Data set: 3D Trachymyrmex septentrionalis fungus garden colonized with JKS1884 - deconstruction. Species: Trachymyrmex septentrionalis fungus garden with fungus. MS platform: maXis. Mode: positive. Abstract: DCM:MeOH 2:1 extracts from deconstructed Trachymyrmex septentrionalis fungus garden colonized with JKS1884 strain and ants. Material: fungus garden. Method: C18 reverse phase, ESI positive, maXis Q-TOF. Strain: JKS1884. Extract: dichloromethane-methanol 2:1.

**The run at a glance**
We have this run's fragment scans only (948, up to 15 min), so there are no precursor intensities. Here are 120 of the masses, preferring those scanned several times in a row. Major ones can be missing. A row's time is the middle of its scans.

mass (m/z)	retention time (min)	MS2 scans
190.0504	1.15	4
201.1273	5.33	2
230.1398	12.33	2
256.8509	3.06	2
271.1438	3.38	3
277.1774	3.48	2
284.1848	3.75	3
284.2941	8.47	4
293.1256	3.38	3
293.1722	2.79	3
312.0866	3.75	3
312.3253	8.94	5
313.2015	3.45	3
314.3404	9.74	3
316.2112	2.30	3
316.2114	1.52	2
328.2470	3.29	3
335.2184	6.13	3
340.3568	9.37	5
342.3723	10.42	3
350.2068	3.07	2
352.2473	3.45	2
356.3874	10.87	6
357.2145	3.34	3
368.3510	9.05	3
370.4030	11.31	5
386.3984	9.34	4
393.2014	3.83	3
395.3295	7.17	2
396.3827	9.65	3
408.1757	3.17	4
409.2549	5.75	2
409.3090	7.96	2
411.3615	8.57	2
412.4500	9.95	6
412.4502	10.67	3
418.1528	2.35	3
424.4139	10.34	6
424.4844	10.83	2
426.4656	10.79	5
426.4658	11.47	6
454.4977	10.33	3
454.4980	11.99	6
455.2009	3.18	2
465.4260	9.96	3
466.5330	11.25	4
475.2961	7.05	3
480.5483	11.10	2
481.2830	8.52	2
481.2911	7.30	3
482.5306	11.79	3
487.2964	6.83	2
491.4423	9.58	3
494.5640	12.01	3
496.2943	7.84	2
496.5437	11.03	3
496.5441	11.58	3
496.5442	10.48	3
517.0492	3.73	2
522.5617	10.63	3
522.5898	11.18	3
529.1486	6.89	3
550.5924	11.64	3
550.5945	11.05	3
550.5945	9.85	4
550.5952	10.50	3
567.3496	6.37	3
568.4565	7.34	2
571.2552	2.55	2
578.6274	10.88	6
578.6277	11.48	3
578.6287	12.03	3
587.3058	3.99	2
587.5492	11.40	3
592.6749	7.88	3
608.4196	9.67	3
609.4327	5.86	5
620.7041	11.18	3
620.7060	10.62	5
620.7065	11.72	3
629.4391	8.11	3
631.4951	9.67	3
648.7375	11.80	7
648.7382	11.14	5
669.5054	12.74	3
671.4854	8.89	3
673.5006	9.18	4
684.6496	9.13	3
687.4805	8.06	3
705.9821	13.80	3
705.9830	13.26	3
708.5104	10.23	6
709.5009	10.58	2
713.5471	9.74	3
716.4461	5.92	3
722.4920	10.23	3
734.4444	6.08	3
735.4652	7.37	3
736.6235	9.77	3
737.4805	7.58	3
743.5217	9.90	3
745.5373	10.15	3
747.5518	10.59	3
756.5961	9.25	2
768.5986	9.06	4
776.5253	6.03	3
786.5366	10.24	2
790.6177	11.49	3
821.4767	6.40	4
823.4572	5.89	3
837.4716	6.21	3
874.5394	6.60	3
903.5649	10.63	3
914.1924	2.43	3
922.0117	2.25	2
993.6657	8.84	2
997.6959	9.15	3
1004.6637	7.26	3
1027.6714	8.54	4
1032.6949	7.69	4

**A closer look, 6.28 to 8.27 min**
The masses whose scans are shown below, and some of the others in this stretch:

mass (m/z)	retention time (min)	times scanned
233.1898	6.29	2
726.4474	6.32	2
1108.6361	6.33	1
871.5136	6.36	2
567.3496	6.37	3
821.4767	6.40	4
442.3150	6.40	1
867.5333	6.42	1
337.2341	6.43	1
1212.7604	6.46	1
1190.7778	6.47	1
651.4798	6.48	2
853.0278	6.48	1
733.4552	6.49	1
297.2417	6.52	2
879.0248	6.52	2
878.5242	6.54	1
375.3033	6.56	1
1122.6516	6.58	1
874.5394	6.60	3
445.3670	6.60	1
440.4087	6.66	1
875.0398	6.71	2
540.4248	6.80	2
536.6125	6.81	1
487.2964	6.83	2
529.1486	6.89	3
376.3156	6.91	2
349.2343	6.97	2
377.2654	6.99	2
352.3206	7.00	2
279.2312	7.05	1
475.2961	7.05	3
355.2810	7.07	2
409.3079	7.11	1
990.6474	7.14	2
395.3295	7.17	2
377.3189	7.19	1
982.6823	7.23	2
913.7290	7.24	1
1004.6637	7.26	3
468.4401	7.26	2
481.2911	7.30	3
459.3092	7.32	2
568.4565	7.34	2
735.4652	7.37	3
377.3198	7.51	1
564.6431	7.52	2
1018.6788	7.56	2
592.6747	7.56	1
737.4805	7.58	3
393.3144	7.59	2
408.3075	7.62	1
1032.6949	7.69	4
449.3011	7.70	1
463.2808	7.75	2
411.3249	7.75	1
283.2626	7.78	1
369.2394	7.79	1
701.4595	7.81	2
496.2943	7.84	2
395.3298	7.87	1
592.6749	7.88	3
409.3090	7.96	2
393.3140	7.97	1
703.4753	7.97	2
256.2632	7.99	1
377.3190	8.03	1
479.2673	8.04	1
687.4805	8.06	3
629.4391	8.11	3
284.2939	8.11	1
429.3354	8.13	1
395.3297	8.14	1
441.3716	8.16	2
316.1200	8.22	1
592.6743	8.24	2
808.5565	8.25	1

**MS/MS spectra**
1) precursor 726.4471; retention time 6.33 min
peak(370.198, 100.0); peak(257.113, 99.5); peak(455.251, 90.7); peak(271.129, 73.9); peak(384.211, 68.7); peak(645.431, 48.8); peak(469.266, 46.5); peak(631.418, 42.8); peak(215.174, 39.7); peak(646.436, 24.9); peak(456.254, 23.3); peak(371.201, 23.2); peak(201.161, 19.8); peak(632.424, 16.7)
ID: No annotation.

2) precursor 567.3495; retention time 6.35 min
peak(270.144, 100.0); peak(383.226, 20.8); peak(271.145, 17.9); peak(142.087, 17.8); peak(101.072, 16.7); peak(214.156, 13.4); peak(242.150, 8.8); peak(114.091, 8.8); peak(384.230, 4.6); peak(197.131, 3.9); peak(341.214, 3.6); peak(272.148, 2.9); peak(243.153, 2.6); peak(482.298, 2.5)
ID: By mass alone: 142.087 C7H12NO2+, 101.072 C4H9N2O+.

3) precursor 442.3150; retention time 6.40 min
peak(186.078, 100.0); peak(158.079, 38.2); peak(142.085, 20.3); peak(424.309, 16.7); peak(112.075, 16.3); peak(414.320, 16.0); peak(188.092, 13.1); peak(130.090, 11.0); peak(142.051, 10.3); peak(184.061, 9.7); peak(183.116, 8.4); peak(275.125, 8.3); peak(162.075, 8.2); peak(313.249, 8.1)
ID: Losses from the precursor: CO to 414.320. Ion formula probably C24H44NO6+.

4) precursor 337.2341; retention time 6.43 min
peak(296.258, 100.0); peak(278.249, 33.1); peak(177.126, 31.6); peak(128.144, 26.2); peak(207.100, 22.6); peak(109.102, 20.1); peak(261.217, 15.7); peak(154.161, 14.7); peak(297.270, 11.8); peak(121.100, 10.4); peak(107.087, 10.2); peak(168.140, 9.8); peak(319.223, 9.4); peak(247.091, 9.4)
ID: Ion formula probably C18H34NaO4+. A better scan would help confirm this. Some main peaks are unassigned, so the spectrum may be mixed.

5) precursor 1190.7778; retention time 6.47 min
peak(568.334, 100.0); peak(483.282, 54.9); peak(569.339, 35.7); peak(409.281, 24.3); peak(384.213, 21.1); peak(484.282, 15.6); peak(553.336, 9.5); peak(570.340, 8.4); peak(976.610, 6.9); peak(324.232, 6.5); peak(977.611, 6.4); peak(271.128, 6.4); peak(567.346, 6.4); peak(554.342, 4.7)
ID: Ion formula probably C59H104N11O14+. Some main peaks are unassigned, so the spectrum may be mixed.

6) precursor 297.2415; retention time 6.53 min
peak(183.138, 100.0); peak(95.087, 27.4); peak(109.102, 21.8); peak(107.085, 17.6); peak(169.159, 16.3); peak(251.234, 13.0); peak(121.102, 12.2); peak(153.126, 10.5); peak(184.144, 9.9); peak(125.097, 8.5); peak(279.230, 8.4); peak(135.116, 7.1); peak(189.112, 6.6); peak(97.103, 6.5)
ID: C18H33O3+; most likely C18H32O3 as [M+H]+. No structure assigned. Confidence 0.80.

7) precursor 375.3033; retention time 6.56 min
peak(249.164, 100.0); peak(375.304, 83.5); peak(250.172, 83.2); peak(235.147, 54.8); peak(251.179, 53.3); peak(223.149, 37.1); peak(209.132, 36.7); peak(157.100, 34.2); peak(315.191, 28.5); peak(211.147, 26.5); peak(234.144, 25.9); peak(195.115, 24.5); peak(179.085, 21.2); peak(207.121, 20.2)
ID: Ion formula probably C28H39+. This ion alone may not settle the call. Confidence 0.56.

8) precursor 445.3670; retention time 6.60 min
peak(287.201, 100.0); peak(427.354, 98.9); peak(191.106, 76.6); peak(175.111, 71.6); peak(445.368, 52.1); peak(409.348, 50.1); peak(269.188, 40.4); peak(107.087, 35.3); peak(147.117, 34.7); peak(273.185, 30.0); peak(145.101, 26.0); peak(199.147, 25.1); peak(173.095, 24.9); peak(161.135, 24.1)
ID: Losses from the precursor: 2 H2O to 409.348. Peaks explained: 287.201 C19H27O2+, 191.106 C12H15O2+. C29H49O3+; most likely C29H48O3 as [M+H]+. No structure assigned. Confidence 0.84. Likely class: Steroids and steroid derivatives.

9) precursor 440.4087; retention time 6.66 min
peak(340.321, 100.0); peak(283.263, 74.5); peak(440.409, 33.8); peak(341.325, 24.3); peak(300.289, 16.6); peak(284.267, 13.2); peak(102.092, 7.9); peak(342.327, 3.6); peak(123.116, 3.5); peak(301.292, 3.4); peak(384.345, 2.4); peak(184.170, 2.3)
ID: C27H54NO3+; most likely C27H53NO3 as [M+H]+. No structure assigned. Confidence 0.93.
Candidates for C27H53NO3 [M+H]+, with the chance of each:
- 20% CCCCCCCCCCCCCCCC(=O)OCCN1C(C)(C)CC(O)CC1(C)C (in silico)
- 80% none of these

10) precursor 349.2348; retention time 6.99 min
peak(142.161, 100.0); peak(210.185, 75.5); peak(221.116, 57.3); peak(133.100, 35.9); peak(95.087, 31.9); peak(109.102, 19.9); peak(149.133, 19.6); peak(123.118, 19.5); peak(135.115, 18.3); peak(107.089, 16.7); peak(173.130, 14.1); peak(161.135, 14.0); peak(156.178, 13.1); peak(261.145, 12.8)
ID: Ion formula probably C19H34NaO4+. A better scan would help confirm this. Some main peaks are unassigned, so the spectrum may be mixed.

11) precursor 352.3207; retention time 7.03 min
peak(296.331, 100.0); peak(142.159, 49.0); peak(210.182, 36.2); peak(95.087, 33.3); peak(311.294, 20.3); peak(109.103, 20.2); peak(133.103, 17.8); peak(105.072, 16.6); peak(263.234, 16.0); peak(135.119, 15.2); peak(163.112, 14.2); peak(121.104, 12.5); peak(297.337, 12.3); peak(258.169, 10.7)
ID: Ion formula C22H42NO2+; adduct and structure open. A better scan would help confirm this.

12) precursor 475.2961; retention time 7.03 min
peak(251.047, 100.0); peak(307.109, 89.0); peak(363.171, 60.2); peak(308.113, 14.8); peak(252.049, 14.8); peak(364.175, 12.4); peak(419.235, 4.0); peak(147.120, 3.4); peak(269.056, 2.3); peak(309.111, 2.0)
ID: C28H44O4P+; most likely C28H43O4P as [M+H]+. No structure assigned. Confidence 0.90. Likely class: Organic phosphoric acids and derivatives.

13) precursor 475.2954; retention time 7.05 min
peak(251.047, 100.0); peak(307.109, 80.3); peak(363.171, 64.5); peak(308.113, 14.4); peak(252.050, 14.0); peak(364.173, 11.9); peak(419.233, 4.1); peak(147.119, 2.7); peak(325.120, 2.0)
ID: C28H44O4P+; most likely C28H43O4P as [M+H]+. No structure assigned. Confidence 0.90. Likely class: Organic phosphoric acids and derivatives.

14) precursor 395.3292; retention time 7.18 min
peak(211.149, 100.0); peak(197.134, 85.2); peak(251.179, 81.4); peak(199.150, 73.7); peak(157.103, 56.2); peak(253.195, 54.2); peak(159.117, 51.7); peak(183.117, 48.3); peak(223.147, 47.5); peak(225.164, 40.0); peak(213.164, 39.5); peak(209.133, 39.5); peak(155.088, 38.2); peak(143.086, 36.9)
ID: Ion formula C28H43O+; adduct and structure open. Confidence 1.00. Likely class: Steroids and steroid derivatives.
Candidates, with the chance of each:
- 16% Cerevisterol, CC(C)C(C)C=CC(C)C1CCC2C3=CC(O)C4(O)CC(O)CCC4(C)C3CCC21C as [M+H-2H2O]+
- 14% ergosta-5,7,22,24(28)-tetraen-3beta-ol, C=C(C=CC(C)C1CCC2C3=CC=C4CC(O)CCC4(C)C3CCC21C)C(C)C as [M+H]+
- 6% 2beta,3beta,12alpha-trihydroxyergosta-7,22-diene, CC(C)C(C)C=CC(C)C1CCC2C3=CCC4CC(O)C(O)CC4(C)C3CC(O)C21C as [M+H-2H2O]+
- 64% none of these

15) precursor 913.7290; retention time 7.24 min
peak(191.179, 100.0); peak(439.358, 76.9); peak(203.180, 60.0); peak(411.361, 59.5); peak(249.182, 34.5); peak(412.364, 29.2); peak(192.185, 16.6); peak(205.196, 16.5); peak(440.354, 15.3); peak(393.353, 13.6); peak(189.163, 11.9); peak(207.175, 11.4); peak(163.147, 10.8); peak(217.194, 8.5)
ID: Fragment formulas: 439.358 C30H47O2+, 411.361 C29H47O+, 393.353 C29H45+, 205.196 C15H25+, 203.180 C15H23+, 191.179 C14H23+. Ion formula C60H97O6+; adduct and structure open. Confidence 0.96.

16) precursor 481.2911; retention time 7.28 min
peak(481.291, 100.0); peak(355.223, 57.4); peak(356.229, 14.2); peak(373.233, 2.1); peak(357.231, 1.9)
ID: C28H42NaO5+; most likely C28H42O5 as [M+Na]+. No structure assigned. Confidence 0.79.

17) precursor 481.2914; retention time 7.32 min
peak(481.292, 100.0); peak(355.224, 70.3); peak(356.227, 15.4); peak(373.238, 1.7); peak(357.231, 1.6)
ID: C28H42NaO5+; most likely C28H42O5 as [M+Na]+. No structure assigned. Confidence 0.79.

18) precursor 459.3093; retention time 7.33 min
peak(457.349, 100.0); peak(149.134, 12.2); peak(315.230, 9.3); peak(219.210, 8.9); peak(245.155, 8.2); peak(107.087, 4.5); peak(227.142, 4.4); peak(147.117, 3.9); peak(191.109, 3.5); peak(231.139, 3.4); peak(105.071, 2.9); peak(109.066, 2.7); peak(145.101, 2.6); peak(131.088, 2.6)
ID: Appears at about the same time as scan 16, and together they fit one molecule, C28H42O5, as [M+Na]+ there and [M+H]+ here. That would make the ion C28H43O5+.

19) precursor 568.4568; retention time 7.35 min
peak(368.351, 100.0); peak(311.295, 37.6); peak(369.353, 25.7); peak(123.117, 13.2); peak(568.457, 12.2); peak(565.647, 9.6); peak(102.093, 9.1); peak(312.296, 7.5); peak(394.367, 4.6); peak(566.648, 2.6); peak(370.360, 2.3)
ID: Assigned ions: 368.351 C23H46NO2+, 311.295 C20H39O2+. C33H62NO6+; most likely C33H61NO6 as [M+H]+. No structure assigned. Confidence 0.88.
Candidates for C33H61NO6 [M+H]+, with the chance of each:
- 22% CCCCCCCCCCCCCCCCCC(=O)OCCN1C(C)(C)CC(OC(=O)CCC(=O)O)CC1(C)C (in silico)
- 78% none of these

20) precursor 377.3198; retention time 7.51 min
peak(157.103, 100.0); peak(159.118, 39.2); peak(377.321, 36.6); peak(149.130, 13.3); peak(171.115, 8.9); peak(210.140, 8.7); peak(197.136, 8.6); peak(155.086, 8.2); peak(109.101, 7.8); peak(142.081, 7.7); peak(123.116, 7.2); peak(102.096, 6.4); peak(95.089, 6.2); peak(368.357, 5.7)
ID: Ion formula probably C28H41+. A better scan would help confirm this.

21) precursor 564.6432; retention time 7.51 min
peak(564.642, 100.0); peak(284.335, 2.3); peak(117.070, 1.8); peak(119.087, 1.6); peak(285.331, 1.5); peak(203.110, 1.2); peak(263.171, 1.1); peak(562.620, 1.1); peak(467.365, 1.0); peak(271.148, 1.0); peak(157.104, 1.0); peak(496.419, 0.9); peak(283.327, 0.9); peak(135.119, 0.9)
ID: Ion formula probably C39H82N+.

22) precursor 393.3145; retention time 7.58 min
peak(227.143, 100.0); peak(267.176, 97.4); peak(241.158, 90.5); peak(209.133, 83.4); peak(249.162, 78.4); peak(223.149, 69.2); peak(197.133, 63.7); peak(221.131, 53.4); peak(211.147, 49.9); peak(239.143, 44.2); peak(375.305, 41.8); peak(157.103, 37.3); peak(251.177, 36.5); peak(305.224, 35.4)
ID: Losses from the precursor: H2O to 375.305. Ion formula probably C28H41O+. Confidence 0.80.

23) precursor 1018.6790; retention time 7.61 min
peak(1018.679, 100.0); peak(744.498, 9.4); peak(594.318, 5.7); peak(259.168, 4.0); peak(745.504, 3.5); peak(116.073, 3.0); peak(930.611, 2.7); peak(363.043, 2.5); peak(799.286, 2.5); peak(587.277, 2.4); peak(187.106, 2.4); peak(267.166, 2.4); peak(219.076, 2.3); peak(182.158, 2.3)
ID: [M+H-H2O]+ of C53H93N7O13; probably Surfactin C, CC(C)CCCCCCCCCC1CC(O)=NC(CCC(=O)O)C(O)=NC(CC(C)C)C(O)=NC(CC(C)C)C(O)=NC(C(C)C)C(O)=NC(CC(=O)O)C(O)=NC(CC(C)C)C(O)=NC(CC(C)C)C(=O)O1 or a near isomer. A better scan would help confirm this. Confidence 0.83.
Candidates for C53H93N7O13 [M+H-H2O]+, with the chance of each:
- 27% Surfactin C, CC(C)CCCCCCCCCC1CC(O)=NC(CCC(=O)O)C(O)=NC(CC(C)C)C(O)=NC(CC(C)C)C(O)=NC(C(C)C)C(O)=NC(CC(=O)O)C(O)=NC(CC(C)C)C(O)=NC(CC(C)C)C(=O)O1
- 73% none of these

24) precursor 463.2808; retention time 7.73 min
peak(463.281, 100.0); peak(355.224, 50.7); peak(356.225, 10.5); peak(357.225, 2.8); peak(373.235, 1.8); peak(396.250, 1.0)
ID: C28H40NaO4+; most likely C28H40O4 as [M+Na]+. No structure assigned. Confidence 0.76.
Candidates for C28H40O4 [M+Na]+, with the chance of each:
- 48% Jiangxienone, CC(C)C(C)C=CC(C)C1CCC2C(=CC(=O)OC3(C)CCC=CC3=O)C(=O)CCC21C
- 52% none of these

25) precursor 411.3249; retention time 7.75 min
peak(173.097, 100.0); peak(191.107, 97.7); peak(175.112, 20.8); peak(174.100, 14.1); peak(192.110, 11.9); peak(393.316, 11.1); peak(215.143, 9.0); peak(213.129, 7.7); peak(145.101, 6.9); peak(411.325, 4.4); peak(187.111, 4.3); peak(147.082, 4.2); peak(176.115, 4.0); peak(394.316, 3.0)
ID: Peaks explained: 393.316 C28H41O+, 191.107 C12H15O2+, 175.112 C12H15O+, 173.097 C12H13O+. C28H43O2+; most likely C28H42O2 as [M+H]+. No structure assigned. Confidence 0.97. Likely class: Steroids and steroid derivatives.
Candidates, with the chance of each:
- 18% C=C(CCC(C)C1CCC2C3=C(CCC21C)C1(C)CCC(O)CC1=CC3=O)C(C)C as [M+H]+ (in silico)
- 13% Ergosterol peroxide, CC(C)C(C)C=CC(C)C1CCC2C1(C)CCC1C23C=CC2(CC(O)CCC12C)OO3 as [M+H-H2O]+
- 69% none of these

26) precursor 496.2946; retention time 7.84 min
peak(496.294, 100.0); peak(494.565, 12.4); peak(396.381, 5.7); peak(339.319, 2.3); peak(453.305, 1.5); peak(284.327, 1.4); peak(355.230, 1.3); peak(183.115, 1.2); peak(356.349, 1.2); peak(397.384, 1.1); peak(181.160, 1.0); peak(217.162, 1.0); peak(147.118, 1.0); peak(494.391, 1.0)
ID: Ion formula probably C28H44NNaO3P+. This ion alone may not settle the call.

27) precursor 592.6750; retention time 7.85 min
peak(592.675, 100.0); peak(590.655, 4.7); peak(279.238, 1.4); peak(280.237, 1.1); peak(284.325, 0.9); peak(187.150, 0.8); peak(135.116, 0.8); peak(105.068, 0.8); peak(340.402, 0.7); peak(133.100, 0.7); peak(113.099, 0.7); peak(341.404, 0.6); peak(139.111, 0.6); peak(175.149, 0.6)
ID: Ion formula probably C41H86N+. A better scan would help confirm this.

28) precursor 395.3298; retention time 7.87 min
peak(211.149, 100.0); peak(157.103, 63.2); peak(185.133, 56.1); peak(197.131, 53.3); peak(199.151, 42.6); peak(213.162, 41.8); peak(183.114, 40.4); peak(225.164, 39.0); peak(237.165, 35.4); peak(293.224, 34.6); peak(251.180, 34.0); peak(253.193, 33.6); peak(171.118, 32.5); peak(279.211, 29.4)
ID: Assigned product ions: 251.180 C19H23+, 237.165 C18H21+, 225.164 C17H21+, 211.149 C16H19+, 185.133 C14H17+, 171.118 C13H15+. Ion formula C28H43O+; adduct and structure open.

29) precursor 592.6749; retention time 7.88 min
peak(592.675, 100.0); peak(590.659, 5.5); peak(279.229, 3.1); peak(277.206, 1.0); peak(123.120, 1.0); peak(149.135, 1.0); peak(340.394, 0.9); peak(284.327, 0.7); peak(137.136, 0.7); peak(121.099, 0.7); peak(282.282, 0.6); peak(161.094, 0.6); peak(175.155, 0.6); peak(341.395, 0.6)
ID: Ion formula probably C41H86N+.

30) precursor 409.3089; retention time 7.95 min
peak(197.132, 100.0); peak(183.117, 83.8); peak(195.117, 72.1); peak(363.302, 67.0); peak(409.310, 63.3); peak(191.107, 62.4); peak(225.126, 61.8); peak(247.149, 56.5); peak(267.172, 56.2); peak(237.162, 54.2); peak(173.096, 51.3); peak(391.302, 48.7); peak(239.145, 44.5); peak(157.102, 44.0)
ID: Ion formula C28H41O2+; adduct and structure open. Confidence 0.93.

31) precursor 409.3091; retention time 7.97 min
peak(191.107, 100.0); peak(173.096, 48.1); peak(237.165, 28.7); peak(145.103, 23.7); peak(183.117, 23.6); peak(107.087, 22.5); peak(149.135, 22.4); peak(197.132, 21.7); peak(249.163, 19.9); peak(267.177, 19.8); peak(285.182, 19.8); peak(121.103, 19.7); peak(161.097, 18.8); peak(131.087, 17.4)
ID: Ion formula probably C28H41O2+. A better scan would help confirm this. Confidence 0.79.

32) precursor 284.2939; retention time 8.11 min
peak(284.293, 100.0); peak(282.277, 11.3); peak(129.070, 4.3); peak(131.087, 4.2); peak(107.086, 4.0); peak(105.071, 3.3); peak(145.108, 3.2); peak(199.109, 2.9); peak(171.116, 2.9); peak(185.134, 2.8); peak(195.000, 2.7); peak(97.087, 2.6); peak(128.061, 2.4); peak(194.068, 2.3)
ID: Unassigned.

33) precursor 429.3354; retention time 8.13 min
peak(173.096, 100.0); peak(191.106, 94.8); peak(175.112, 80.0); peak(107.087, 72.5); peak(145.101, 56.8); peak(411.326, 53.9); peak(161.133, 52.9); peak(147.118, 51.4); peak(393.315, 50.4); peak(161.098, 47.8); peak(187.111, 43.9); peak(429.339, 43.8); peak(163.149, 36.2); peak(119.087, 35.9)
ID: C28H45O3+; most likely C28H44O3 as [M+H]+. No structure assigned. Confidence 0.77. Likely class: Steroids and steroid derivatives.
Candidates for C28H44O3 [M+H]+, with the chance of each:
- 30% Ergosterol peroxide, CC(C)C(C)C=CC(C)C1CCC2C1(C)CCC1C23C=CC2(CC(O)CCC12C)OO3
- 9% CC(C)CC=CC(C)C1CCC2C1(C)CCC1C23C=CC2(CC(C)(O)CCC12C)OO3
- 4% CC(C)C(C)C=CC(C)C1CCC2(C)C1CCC1C3(C)CCC(O)CC34C=CC12OO4
- 57% none of these

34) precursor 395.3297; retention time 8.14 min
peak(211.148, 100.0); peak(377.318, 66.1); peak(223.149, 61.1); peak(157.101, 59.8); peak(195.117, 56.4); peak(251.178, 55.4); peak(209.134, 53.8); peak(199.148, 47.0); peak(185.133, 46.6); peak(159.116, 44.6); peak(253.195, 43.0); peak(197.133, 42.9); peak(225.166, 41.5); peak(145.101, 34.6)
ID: Ion formula C28H43O+; adduct and structure open. Confidence 0.99.

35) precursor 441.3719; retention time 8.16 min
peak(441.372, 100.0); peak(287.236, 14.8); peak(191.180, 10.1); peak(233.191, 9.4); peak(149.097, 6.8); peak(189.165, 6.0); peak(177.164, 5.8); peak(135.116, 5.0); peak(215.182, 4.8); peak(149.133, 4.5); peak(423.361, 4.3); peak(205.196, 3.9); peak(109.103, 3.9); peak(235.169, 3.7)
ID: Likely 11-oxo-alpha-amyrin, CC1CCC2(C)CCC3(C)C(=CC(=O)C4C5(C)CCC(O)C(C)(C)C5CCC43C)C2C1C (C30H48O2, [M+H]+). Confidence 0.72. Likely class: Prenol lipids.
Candidates for C30H48O2 [M+H]+, with the chance of each:
- 72% 11-oxo-alpha-amyrin, CC1CCC2(C)CCC3(C)C(=CC(=O)C4C5(C)CCC(O)C(C)(C)C5CCC43C)C2C1C
- 16% 11-oxo-beta-amyrin, CC1(C)CCC2(C)CCC3(C)C(=CC(=O)C4C5(C)CCC(O)C(C)(C)C5CCC43C)C2C1
- 12% none of these

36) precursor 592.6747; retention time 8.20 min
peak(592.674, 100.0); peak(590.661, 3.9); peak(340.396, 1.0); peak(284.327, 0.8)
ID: Ion formula C41H86N+; adduct and structure open.

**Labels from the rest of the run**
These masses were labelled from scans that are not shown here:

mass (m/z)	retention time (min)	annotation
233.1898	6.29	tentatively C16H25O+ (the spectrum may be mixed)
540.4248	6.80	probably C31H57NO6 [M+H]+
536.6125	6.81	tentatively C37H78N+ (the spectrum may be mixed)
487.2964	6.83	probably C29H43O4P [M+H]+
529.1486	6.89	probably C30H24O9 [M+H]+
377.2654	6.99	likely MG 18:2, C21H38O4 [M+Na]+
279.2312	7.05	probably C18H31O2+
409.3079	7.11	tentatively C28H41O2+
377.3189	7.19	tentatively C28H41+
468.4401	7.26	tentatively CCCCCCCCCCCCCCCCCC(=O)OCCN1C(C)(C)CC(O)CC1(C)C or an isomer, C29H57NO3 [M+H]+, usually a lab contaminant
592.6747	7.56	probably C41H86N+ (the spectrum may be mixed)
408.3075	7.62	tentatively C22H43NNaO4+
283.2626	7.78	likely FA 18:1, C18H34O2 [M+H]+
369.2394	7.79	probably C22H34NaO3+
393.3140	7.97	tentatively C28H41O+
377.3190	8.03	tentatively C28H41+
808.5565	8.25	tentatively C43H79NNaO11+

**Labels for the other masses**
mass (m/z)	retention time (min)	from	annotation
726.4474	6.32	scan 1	unknown
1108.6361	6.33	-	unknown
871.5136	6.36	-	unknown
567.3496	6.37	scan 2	unknown
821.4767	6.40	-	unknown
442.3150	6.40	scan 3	tentatively C24H44NO6+
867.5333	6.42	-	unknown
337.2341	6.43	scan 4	tentatively C18H34NaO4+ (the spectrum may be mixed)
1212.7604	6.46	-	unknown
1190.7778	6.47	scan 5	tentatively C59H104N11O14+ (the spectrum may be mixed)
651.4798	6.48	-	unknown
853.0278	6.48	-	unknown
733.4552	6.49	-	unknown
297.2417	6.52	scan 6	probably C18H32O3 [M+H]+
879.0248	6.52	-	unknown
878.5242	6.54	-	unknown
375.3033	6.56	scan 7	tentatively C28H39+
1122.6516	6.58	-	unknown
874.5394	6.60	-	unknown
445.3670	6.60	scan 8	probably C29H48O3 [M+H]+
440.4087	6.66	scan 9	probably C27H53NO3 [M+H]+
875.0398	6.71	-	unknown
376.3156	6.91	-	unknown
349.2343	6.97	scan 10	tentatively C19H34NaO4+ (the spectrum may be mixed)
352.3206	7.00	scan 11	probably C22H42NO2+
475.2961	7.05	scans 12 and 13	probably C28H43O4P [M+H]+
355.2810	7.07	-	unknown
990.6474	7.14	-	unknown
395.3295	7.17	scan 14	C28H43O+
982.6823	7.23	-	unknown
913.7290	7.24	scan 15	C60H97O6+
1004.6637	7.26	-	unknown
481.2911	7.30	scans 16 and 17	probably C28H42O5 [M+Na]+
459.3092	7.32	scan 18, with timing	probably [M+H]+ of the molecule that gives 481.2911 (C28H42O5)
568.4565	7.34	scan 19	probably C33H61NO6 [M+H]+
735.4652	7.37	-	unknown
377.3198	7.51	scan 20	tentatively C28H41+
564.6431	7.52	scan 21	tentatively C39H82N+
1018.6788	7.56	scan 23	likely Surfactin C or an isomer, C53H93N7O13 [M+H-H2O]+
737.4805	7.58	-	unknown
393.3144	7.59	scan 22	tentatively C28H41O+
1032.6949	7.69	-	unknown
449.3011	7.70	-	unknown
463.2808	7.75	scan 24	probably C28H40O4 [M+Na]+
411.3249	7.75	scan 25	probably C28H42O2 [M+H]+
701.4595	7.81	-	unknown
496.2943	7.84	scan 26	tentatively C28H44NNaO3P+
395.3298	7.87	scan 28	probably C28H43O+
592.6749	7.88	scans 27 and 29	tentatively C41H86N+
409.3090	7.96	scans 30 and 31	C28H41O2+
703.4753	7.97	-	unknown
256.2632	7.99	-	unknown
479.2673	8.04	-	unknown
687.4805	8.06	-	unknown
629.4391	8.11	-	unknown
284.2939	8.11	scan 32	unknown
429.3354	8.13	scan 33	probably C28H44O3 [M+H]+
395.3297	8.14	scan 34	C28H43O+
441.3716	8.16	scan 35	likely 11-oxo-alpha-amyrin, C30H48O2 [M+H]+
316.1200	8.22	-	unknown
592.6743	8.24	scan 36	probably C41H86N+

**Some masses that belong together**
- At 7.30 min, 2 masses probably come from one molecule, C28H42O5: 481.2911 [M+Na]+ and 459.3092 [M+H]+.